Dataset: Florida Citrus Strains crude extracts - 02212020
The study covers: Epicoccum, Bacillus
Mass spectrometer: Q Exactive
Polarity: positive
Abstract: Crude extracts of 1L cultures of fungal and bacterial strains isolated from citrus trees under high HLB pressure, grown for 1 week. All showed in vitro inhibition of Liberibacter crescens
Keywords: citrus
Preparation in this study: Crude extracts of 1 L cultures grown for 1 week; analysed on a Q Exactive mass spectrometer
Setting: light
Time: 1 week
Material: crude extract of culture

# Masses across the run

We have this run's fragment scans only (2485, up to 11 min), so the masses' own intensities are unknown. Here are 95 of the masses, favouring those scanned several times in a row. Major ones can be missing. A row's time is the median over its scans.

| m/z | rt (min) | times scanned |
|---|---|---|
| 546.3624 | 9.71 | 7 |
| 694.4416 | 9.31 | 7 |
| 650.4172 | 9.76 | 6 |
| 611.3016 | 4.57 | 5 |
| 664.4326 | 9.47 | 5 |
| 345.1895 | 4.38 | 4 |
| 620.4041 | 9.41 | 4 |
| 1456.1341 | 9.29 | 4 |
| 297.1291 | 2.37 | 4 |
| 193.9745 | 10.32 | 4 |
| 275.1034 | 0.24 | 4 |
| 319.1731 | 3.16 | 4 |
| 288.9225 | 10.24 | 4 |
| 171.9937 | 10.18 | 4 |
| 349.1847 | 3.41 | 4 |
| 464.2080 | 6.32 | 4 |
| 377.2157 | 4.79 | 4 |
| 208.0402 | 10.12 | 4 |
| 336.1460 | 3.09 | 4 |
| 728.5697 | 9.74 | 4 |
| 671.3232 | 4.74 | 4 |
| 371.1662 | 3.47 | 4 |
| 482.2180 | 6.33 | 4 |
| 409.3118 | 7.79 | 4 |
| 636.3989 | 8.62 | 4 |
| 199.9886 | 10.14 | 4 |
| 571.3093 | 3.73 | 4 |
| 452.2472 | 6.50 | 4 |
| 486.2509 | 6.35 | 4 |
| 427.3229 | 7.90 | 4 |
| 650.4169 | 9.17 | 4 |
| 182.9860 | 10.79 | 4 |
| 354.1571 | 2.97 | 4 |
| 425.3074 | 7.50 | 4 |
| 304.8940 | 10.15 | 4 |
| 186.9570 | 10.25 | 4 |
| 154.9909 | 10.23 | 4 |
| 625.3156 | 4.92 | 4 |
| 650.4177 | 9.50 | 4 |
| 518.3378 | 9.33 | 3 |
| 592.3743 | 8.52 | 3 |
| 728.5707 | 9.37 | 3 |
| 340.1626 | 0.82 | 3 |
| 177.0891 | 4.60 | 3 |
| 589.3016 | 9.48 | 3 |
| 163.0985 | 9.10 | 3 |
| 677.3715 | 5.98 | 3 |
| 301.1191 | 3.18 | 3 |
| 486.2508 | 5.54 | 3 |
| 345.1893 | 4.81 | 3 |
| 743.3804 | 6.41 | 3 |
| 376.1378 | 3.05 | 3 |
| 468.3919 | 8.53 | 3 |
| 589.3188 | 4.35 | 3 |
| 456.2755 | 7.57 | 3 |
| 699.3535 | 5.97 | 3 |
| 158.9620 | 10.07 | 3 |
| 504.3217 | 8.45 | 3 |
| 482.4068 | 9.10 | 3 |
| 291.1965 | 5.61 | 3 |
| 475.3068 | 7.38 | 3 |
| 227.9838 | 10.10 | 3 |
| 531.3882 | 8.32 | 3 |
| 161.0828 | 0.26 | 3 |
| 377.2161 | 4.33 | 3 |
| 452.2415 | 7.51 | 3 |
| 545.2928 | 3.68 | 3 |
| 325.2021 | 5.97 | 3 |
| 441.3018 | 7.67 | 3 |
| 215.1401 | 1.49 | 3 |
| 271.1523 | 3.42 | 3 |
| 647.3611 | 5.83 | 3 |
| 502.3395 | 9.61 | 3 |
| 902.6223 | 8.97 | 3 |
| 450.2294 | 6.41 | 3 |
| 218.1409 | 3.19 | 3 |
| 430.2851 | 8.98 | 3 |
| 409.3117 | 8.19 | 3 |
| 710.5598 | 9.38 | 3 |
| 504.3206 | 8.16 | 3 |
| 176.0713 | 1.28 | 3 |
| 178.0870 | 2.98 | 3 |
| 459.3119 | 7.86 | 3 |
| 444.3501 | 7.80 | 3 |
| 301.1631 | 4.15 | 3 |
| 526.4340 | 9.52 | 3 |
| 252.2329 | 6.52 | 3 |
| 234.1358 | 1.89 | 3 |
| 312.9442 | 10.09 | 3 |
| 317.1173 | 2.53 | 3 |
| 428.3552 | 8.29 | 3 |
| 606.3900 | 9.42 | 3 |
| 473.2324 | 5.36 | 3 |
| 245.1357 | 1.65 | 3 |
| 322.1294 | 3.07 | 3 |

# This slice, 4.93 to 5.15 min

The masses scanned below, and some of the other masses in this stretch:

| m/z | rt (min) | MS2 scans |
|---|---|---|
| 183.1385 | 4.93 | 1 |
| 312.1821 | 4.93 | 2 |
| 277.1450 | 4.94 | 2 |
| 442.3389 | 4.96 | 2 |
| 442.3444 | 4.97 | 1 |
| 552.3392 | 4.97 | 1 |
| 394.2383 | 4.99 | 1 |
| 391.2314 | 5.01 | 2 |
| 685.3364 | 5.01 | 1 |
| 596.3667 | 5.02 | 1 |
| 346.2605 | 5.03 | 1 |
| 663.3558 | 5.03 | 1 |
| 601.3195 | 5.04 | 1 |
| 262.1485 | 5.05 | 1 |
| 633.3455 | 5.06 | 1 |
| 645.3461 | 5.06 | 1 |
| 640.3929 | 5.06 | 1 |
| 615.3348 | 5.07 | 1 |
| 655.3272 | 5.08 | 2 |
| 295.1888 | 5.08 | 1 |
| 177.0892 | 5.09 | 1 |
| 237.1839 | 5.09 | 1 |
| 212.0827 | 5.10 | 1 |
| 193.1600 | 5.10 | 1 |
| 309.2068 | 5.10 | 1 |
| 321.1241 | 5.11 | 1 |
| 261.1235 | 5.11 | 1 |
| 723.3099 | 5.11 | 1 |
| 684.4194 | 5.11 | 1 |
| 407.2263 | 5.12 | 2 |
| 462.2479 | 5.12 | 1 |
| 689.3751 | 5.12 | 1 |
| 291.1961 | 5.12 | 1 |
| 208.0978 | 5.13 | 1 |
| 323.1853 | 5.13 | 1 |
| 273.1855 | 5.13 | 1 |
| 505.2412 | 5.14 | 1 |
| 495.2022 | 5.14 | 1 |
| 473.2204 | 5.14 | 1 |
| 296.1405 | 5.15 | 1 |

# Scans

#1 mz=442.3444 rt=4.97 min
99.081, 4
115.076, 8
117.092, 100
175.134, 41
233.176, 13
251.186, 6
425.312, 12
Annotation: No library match. Formula: undetermined. Fragments with one fitting formula: 117.092 C6H13O2+, 115.076 C6H11O2+.

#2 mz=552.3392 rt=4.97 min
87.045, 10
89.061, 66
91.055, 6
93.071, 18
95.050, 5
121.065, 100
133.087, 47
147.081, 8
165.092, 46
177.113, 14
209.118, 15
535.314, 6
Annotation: [M+NH4]+ of C26H46O11, probably OCCOCCOCCOCCOCCOCCOCCOCCOCCOCCOc1ccccc1. Estimated probability 0.74. Class: Phenol ethers.
Peak assignments:
  87.045: C4H7O2+
  89.061: C4H9O2+ from *CCOCCO
  91.055: C7H7+
  93.071: C7H9+
  95.050: C6H7O+ from *Oc1ccccc1
  121.065: C8H9O+ from *CCOc1ccccc1
  133.087: C6H13O3+ from *CCOCCOCCO
  147.081: C10H11O+
  165.092: C10H13O2+ from *CCOCCOc1ccccc1
  177.113: C8H17O4+ from *CCOCCOCCOCCO
  209.118: C12H17O3+ from *CCOCCOCCOc1ccccc1
  535.314: C26H47O11+ loss of NH3
Structure candidates for C26H46O11 [M+NH4]+, most likely first:
  0.74 OCCOCCOCCOCCOCCOCCOCCOCCOCCOCCOc1ccccc1
  0.26 none of these

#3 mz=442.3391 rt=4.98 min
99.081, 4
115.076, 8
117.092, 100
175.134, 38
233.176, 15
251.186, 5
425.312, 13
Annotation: [M+NH4]+ of C21H44O8, probably PPG (7), CC(O)COC(C)COC(C)COC(C)COC(C)COC(C)COC(C)CO. Estimated probability 0.76. Class: Organooxygen compounds.
Peak assignments:
  99.081: C6H11O+
  115.076: C6H11O2+
  117.092: C6H13O2+
  175.134: C9H19O3+
  233.176: C12H25O4+
  251.186: C12H27O5+ loss of C9H21NO3
  425.312: C21H45O8+ loss of NH3
Structure candidates for C21H44O8 [M+NH4]+, most likely first:
  0.76 PPG (7), CC(O)COC(C)COC(C)COC(C)COC(C)COC(C)COC(C)CO
  0.04 CC(O)COCC(C)OCC(C)OCC(C)OCC(C)OCC(C)OCC(C)O
  0.20 none of these

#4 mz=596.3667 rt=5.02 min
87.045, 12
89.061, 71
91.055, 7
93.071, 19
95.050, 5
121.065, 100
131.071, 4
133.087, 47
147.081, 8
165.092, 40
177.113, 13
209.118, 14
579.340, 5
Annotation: [M+NH4]+ of C28H50O12, probably OCCOCCOCCOCCOCCOCCOCCOCCOCCOCCOCCOc1ccccc1. Estimated probability 0.77. Class: Phenol ethers.
Peak assignments:
  87.045: C4H7O2+
  89.061: C4H9O2+ from *CCOCCO
  91.055: C7H7+
  93.071: C7H9+
  95.050: C6H7O+ from *Oc1ccccc1
  121.065: C8H9O+ from *CCOc1ccccc1
  131.071: C6H11O3+
  133.087: C6H13O3+ from *CCOCCOCCO
  147.081: C10H11O+
  165.092: C10H13O2+ from *CCOCCOc1ccccc1
  177.113: C8H17O4+ from *CCOCCOCCOCCO
  209.118: C12H17O3+ from *CCOCCOCCOc1ccccc1
  579.340: C28H51O12+ loss of NH3
Structure candidates for C28H50O12 [M+NH4]+, most likely first:
  0.77 OCCOCCOCCOCCOCCOCCOCCOCCOCCOCCOCCOc1ccccc1
  0.23 none of these

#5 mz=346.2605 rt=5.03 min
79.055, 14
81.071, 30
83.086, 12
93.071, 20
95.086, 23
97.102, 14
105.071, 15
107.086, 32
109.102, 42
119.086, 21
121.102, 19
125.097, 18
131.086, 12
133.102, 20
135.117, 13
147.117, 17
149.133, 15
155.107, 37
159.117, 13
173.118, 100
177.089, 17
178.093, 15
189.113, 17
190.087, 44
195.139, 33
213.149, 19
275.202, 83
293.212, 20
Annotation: Likely formula C18H32O5 ([M+NH4]+, ion C18H36NO5+). Estimated probability 0.97. Class: Fatty Acyls.
Peak assignments:
  79.055: C6H7+
  81.071: C6H9+
  83.086: C6H11+
  93.071: C7H9+
  95.086: C7H11+
  97.102: C7H13+
  105.071: C8H9+
  107.086: C8H11+
  109.102: C8H13+
  119.086: C9H11+
  121.102: C9H13+
  125.097: C8H13O+
  131.086: C10H11+
  133.102: C10H13+
  135.117: C10H15+
  147.117: C11H15+
  149.133: C11H17+
  155.107: C9H15O2+ loss of C9H21NO3
  159.117: C12H15+
  173.118: C9H17O3+ loss of C9H19NO2
  189.113: C9H17O4+ loss of C9H19NO
  213.149: C12H21O3+ loss of C6H15NO2
  275.202: C18H27O2+
  293.212: C18H29O3+ loss of 2 H2O + NH3

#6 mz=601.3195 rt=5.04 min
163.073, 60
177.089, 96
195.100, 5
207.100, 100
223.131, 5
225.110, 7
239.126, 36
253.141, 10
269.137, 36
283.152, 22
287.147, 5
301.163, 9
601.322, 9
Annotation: Tentatively OCCOCCOCCOCCOCCOCCOCCOCCOCCOCCOCCOc1ccccc1 (C28H50O12, [M+Na]+). Estimated probability 0.69. Class: Phenol ethers. Another ion of the same compound would help confirm this.
Peak assignments:
  163.073: C8H12NaO2+
  177.089: C9H14NaO2+
  195.100: C9H16NaO3+
  207.100: C10H16NaO3+
  223.131: C11H20NaO3+
  225.110: C10H18NaO4+
  239.126: C11H20NaO4+
  253.141: C12H22NaO4+
  269.137: C12H22NaO5+
  283.152: C13H24NaO5+
  287.147: C12H24NaO6+
  301.163: C13H26NaO6+
  601.322: C28H50NaO12+ precursor

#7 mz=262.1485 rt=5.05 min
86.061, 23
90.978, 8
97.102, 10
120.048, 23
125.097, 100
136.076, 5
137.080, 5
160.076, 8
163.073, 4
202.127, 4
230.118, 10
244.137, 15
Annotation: Likely formula C12H23NO3S ([M+H]+, ion C12H24NO3S+). Estimated probability 0.94. Class: Fatty Acyls.
Peak assignments:
  86.061: C4H8NO+ loss of C8H16O2S
  97.102: C7H13+ loss of C5H11NO3S
  120.048: C4H10NOS+ loss of C8H14O2
  125.097: C8H13O+ loss of C4H11NO2S
  136.076: C8H10NO+
  202.127: C10H20NOS+ loss of C2H4O2

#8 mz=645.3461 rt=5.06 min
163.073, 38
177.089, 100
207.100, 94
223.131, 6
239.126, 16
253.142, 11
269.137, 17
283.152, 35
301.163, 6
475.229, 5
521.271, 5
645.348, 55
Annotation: Tentatively OCCOCCOCCOCCOCCOCCOCCOCCOCCOCCOCCOCCOc1ccccc1 (C30H54O13, [M+Na]+). Estimated probability 0.67. Class: Phenol ethers. Another ion of the same compound would help confirm this.
Peak assignments:
  163.073: C8H12NaO2+
  177.089: C9H14NaO2+
  207.100: C10H16NaO3+
  223.131: C11H20NaO3+
  239.126: C11H20NaO4+
  253.142: C12H22NaO4+
  269.137: C12H22NaO5+
  283.152: C13H24NaO5+
  301.163: C13H26NaO6+
  645.348: C30H54NaO13+ precursor

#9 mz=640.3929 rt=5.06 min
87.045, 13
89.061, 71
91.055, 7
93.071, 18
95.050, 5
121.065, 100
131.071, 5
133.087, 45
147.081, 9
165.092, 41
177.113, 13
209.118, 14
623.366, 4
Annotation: Comes out with scan 8, and the two masses fit one molecule, C30H54O13, as [M+Na]+ there and [M+NH4]+ here. [M+NH4]+ of C30H54O13, probably OCCOCCOCCOCCOCCOCCOCCOCCOCCOCCOCCOCCOc1ccccc1. Estimated probability 0.75. Class: Phenol ethers.
Peak assignments:
  87.045: C4H7O2+
  89.061: C4H9O2+ from *CCOCCO
  91.055: C7H7+
  93.071: C7H9+
  95.050: C6H7O+ from *Oc1ccccc1
  121.065: C8H9O+ from *CCOc1ccccc1
  131.071: C6H11O3+
  133.087: C6H13O3+ from *CCOCCOCCO
  147.081: C10H11O+
  165.092: C10H13O2+ from *CCOCCOc1ccccc1
  177.113: C8H17O4+ from *CCOCCOCCOCCO
  209.118: C12H17O3+ from *CCOCCOCCOc1ccccc1
  623.366: C30H55O13+ loss of NH3
Structure candidates for C30H54O13 [M+NH4]+, most likely first:
  0.75 OCCOCCOCCOCCOCCOCCOCCOCCOCCOCCOCCOCCOc1ccccc1
  0.25 none of these

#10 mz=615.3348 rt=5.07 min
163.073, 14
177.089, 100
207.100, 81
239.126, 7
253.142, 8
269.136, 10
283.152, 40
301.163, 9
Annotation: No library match. Candidate ion formulas, none certain: C33H52NaO7S+, score 0.46.

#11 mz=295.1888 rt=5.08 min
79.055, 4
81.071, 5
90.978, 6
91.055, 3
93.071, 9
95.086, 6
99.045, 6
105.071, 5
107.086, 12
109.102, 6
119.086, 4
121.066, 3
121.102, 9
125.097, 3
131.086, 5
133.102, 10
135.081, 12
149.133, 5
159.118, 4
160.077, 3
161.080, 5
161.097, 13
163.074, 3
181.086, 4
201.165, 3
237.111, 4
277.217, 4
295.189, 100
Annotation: Ion formula probably C15H28NaO4+. Another ion of the same compound would help confirm this. Estimated probability 0.70.
Peak assignments:
  79.055: C6H7+
  81.071: C6H9+
  91.055: C7H7+
  93.071: C7H9+
  95.086: C7H11+
  99.045: C5H7O2+ loss of C10H21NaO2
  105.071: C8H9+
  107.086: C8H11+
  109.102: C8H13+ loss of C7H15NaO4
  119.086: C9H11+
  121.066: C8H9O+
  121.102: C9H13+
  125.097: C8H13O+ loss of C7H15NaO3
  131.086: C10H11+
  133.102: C10H13+
  135.081: C9H11O+
  149.133: C11H17+
  159.118: C12H15+
  161.097: C11H13O+
  163.074: C8H12NaO2+ loss of C7H16O2
  201.165: C15H21+
  237.111: C11H18NaO4+ loss of C4H10
  295.189: C15H28NaO4+ precursor

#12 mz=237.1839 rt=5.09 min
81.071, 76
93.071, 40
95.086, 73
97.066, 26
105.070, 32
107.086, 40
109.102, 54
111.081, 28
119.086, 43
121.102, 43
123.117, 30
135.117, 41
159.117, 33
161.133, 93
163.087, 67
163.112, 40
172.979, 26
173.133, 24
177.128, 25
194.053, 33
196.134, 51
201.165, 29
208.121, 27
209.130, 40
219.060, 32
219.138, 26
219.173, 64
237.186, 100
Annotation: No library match. Formula: undetermined. Losses from the precursor: H2O to 219.173. Fragments with one fitting formula: 161.133 C12H17+, 135.117 C10H15+, 123.117 C9H15+, 121.102 C9H13+, 119.086 C9H11+, 111.081 C7H11O+, 109.102 C8H13+, 107.086 C8H11+, 105.070 C8H9+, 97.066 C6H9O+, 95.086 C7H11+, 93.071 C7H9+, 81.071 C6H9+.

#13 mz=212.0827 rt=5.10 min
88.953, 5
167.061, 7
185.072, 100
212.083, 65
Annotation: Likely formula C12H9N3O ([M+H]+, ion C12H10N3O+). Estimated probability 0.98.
Peak assignments:
  167.061: C11H7N2+ loss of CH3NO
  185.072: C11H9N2O+ loss of HCN
  212.083: C12H10N3O+ precursor
Structure candidates for C12H9N3O [M+H]+, most likely first:
  0.25 9H-Pyrido[3,4-b]indole-1-carboxamide, NC(=O)c1nccc2c1[nH]c1ccccc12
  0.12 9H-pyrido[3,4-b]indole-3-carboxamide, NC(=O)c1cc2c(cn1)[nH]c1ccccc12
  0.63 none of these

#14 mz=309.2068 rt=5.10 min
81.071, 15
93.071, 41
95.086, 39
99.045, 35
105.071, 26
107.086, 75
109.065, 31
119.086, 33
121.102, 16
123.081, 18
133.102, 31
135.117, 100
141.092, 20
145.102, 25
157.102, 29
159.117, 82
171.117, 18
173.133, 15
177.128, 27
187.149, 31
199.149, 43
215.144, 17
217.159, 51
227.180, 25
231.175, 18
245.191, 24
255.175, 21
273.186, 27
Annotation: The ion is C18H29O4+. Estimated probability 1.00.
Peak assignments:
  81.071: C6H9+
  93.071: C7H9+
  95.086: C7H11+
  99.045: C5H7O2+
  105.071: C8H9+
  107.086: C8H11+
  109.065: C7H9O+
  119.086: C9H11+ loss of C9H18O4
  121.102: C9H13+ loss of C9H16O4
  123.081: C8H11O+ loss of C10H18O3
  133.102: C10H13+ loss of C8H16O4
  135.117: C10H15+ loss of C8H14O4
  141.092: C8H13O2+ loss of C10H16O2
  145.102: C11H13+ loss of C7H16O4
  157.102: C12H13+
  159.117: C12H15+ loss of C6H14O4
  173.133: C13H17+ loss of C5H12O4
  177.128: C12H17O+ loss of C6H12O3
  187.149: C14H19+ loss of C4H10O4
  199.149: C15H19+
  215.144: C15H19O+
  217.159: C15H21O+ loss of C3H8O3
  227.180: C17H23+
  231.175: C16H23O+ loss of C2H6O3
  245.191: C17H25O+ loss of CH2O2 + H2O
  255.175: C18H23O+ loss of 3 H2O
  273.186: C18H25O2+ loss of 2 H2O

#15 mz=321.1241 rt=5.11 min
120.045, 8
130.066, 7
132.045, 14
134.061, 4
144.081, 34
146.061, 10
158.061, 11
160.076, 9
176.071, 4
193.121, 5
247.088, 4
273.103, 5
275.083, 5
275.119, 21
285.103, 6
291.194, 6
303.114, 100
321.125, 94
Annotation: Likely formula C19H16N2O3 ([M+H]+, ion C19H17N2O3+). Estimated probability 0.84.
Peak assignments:
  120.045: C7H6NO+
  130.066: C9H8N+ loss of C10H9NO3
  132.045: C8H6NO+ loss of C11H11NO2
  134.061: C8H8NO+ loss of C11H9NO2
  144.081: C10H10N+ loss of C9H7NO3
  146.061: C9H8NO+ loss of C10H9NO2
  158.061: C10H8NO+ loss of C9H9NO2
  160.076: C10H10NO+ loss of C9H7NO2
  176.071: C10H10NO2+ loss of C9H7NO
  247.088: C16H11N2O+ loss of C3H6O2
  273.103: C18H13N2O+ loss of CH4O2
  275.083: C17H11N2O2+ loss of C2H6O
  275.119: C18H15N2O+ loss of CH2O2
  285.103: C19H13N2O+ loss of 2 H2O
  303.114: C19H15N2O2+ loss of H2O
  321.125: C19H17N2O3+ precursor

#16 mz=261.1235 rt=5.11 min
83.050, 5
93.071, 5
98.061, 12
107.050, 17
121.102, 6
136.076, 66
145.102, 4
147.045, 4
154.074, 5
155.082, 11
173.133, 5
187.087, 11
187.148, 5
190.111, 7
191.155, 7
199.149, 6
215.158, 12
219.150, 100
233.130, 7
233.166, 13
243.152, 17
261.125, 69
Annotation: The ion is C14H17N2O3+. This scan alone may not settle the call.

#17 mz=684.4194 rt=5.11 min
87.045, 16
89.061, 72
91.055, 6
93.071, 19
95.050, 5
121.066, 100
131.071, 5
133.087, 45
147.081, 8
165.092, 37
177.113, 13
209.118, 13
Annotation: Tentatively OCCOCCOCCOCCOCCOCCOCCOCCOCCOCCOCCOCCOCCOc1ccccc1 (C32H58O14, [M+NH4]+). Estimated probability 0.61. Class: Phenol ethers.
Peak assignments:
  87.045: C4H7O2+
  89.061: C4H9O2+
  91.055: C7H7+
  93.071: C7H9+
  95.050: C6H7O+
  121.066: C8H9O+
  131.071: C6H11O3+
  133.087: C6H13O3+
  147.081: C10H11O+
  165.092: C10H13O2+
  177.113: C8H17O4+
  209.118: C12H17O3+
Structure candidates for C32H58O14 [M+NH4]+, most likely first:
  0.61 OCCOCCOCCOCCOCCOCCOCCOCCOCCOCCOCCOCCOCCOc1ccccc1
  0.39 none of these

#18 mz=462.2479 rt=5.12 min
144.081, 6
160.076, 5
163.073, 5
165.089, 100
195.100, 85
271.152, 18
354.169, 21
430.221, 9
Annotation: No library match. Candidate ion formulas, none certain: C23H37NNaO7+, score 0.24. Fragments with one fitting formula: 144.081 C10H10N+.

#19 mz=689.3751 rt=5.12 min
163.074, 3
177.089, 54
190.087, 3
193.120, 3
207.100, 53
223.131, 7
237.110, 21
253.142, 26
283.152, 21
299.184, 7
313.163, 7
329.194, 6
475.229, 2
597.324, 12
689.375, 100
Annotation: Appears at about the same time as scan 17, and the two masses fit one molecule, C32H58O14, as [M+NH4]+ there and [M+Na]+ here. Tentatively OCCOCCOCCOCCOCCOCCOCCOCCOCCOCCOCCOCCOCCOc1ccccc1 (C32H58O14, [M+Na]+). Estimated probability 0.55. Class: Phenol ethers. Another ion of the same compound would help confirm this.
Peak assignments:
  163.074: C8H12NaO2+
  177.089: C9H14NaO2+
  193.120: C10H18NaO2+
  207.100: C10H16NaO3+
  237.110: C11H18NaO4+
  253.142: C12H22NaO4+
  283.152: C13H24NaO5+
  299.184: C14H28NaO5+
  313.163: C14H26NaO6+
  329.194: C15H30NaO6+
  689.375: C32H58NaO14+ precursor

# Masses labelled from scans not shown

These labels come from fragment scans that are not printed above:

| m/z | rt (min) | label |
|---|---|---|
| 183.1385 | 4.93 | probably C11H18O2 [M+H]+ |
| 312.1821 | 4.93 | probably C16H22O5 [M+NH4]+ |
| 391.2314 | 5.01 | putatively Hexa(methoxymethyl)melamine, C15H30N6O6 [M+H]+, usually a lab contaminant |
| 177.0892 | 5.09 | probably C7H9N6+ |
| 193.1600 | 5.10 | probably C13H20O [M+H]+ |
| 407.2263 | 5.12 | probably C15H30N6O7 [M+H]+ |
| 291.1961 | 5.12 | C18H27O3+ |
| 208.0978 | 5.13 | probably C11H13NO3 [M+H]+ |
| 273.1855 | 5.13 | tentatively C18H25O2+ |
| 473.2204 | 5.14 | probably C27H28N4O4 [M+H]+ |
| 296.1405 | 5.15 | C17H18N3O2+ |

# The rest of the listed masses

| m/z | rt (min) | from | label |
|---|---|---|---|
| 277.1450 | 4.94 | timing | probably [M+H-H2O]+ of the molecule that gives 312.1821 (C16H22O5) |
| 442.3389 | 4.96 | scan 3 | likely PPG (7), C21H44O8 [M+NH4]+, usually a lab contaminant |
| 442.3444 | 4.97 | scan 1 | unassigned |
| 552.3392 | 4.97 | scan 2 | likely OCCOCCOCCOCCOCCOCCOCCOCCOCCOCCOc1ccccc1, C26H46O11 [M+NH4]+, usually a lab contaminant |
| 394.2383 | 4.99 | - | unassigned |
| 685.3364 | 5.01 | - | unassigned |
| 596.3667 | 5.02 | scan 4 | likely OCCOCCOCCOCCOCCOCCOCCOCCOCCOCCOCCOc1ccccc1, C28H50O12 [M+NH4]+, usually a lab contaminant |
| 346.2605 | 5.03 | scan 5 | probably C18H32O5 [M+NH4]+ |
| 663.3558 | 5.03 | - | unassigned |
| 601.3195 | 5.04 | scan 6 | tentatively OCCOCCOCCOCCOCCOCCOCCOCCOCCOCCOCCOc1ccccc1, C28H50O12 [M+Na]+, usually a lab contaminant |
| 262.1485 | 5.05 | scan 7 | probably C12H23NO3S [M+H]+ |
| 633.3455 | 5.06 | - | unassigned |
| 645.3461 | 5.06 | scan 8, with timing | probably [M+Na]+ of the molecule that gives 640.3929 (C30H54O13), usually a lab contaminant |
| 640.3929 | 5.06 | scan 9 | likely OCCOCCOCCOCCOCCOCCOCCOCCOCCOCCOCCOCCOc1ccccc1, C30H54O13 [M+NH4]+, usually a lab contaminant |
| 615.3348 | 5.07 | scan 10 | unassigned |
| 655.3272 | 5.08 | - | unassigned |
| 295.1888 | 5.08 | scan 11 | tentatively C15H28NaO4+ |
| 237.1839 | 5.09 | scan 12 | unassigned |
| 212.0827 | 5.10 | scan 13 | probably C12H9N3O [M+H]+ |
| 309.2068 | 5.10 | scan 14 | C18H29O4+ |
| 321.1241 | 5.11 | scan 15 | probably C19H16N2O3 [M+H]+ |
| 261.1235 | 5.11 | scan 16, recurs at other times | probably C14H17N2O3+ (perhaps background, or a peak's tail) |
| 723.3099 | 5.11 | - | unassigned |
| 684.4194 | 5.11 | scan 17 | tentatively OCCOCCOCCOCCOCCOCCOCCOCCOCCOCCOCCOCCOCCOc1ccccc1, C32H58O14 [M+NH4]+, usually a lab contaminant |
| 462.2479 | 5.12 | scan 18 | unassigned |
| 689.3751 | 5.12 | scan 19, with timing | probably [M+Na]+ of the molecule that gives 684.4194 (C32H58O14), usually a lab contaminant |
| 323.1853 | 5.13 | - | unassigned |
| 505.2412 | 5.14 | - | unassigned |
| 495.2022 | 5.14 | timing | probably [M+Na]+ of the molecule that gives 473.2204 (C27H28N4O4) |

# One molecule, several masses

- At 4.93 min, 2 masses probably come from one molecule, C16H22O5: 312.1821 [M+NH4]+ and 277.1450 [M+H-H2O]+.
- At 5.06 min, 2 masses probably come from one molecule, likely OCCOCCOCCOCCOCCOCCOCCOCCOCCOCCOCCOCCOc1ccccc1 (C30H54O13), usually a lab contaminant: 640.3929 [M+NH4]+ and 645.3461 [M+Na]+.
- At 5.11 min, 2 masses probably come from one molecule, tentatively OCCOCCOCCOCCOCCOCCOCCOCCOCCOCCOCCOCCOCCOc1ccccc1 (C32H58O14), usually a lab contaminant: 684.4194 [M+NH4]+ and 689.3751 [M+Na]+.
- At 5.14 min, 2 masses probably come from one molecule, C27H28N4O4: 473.2204 [M+H]+ and 495.2022 [M+Na]+.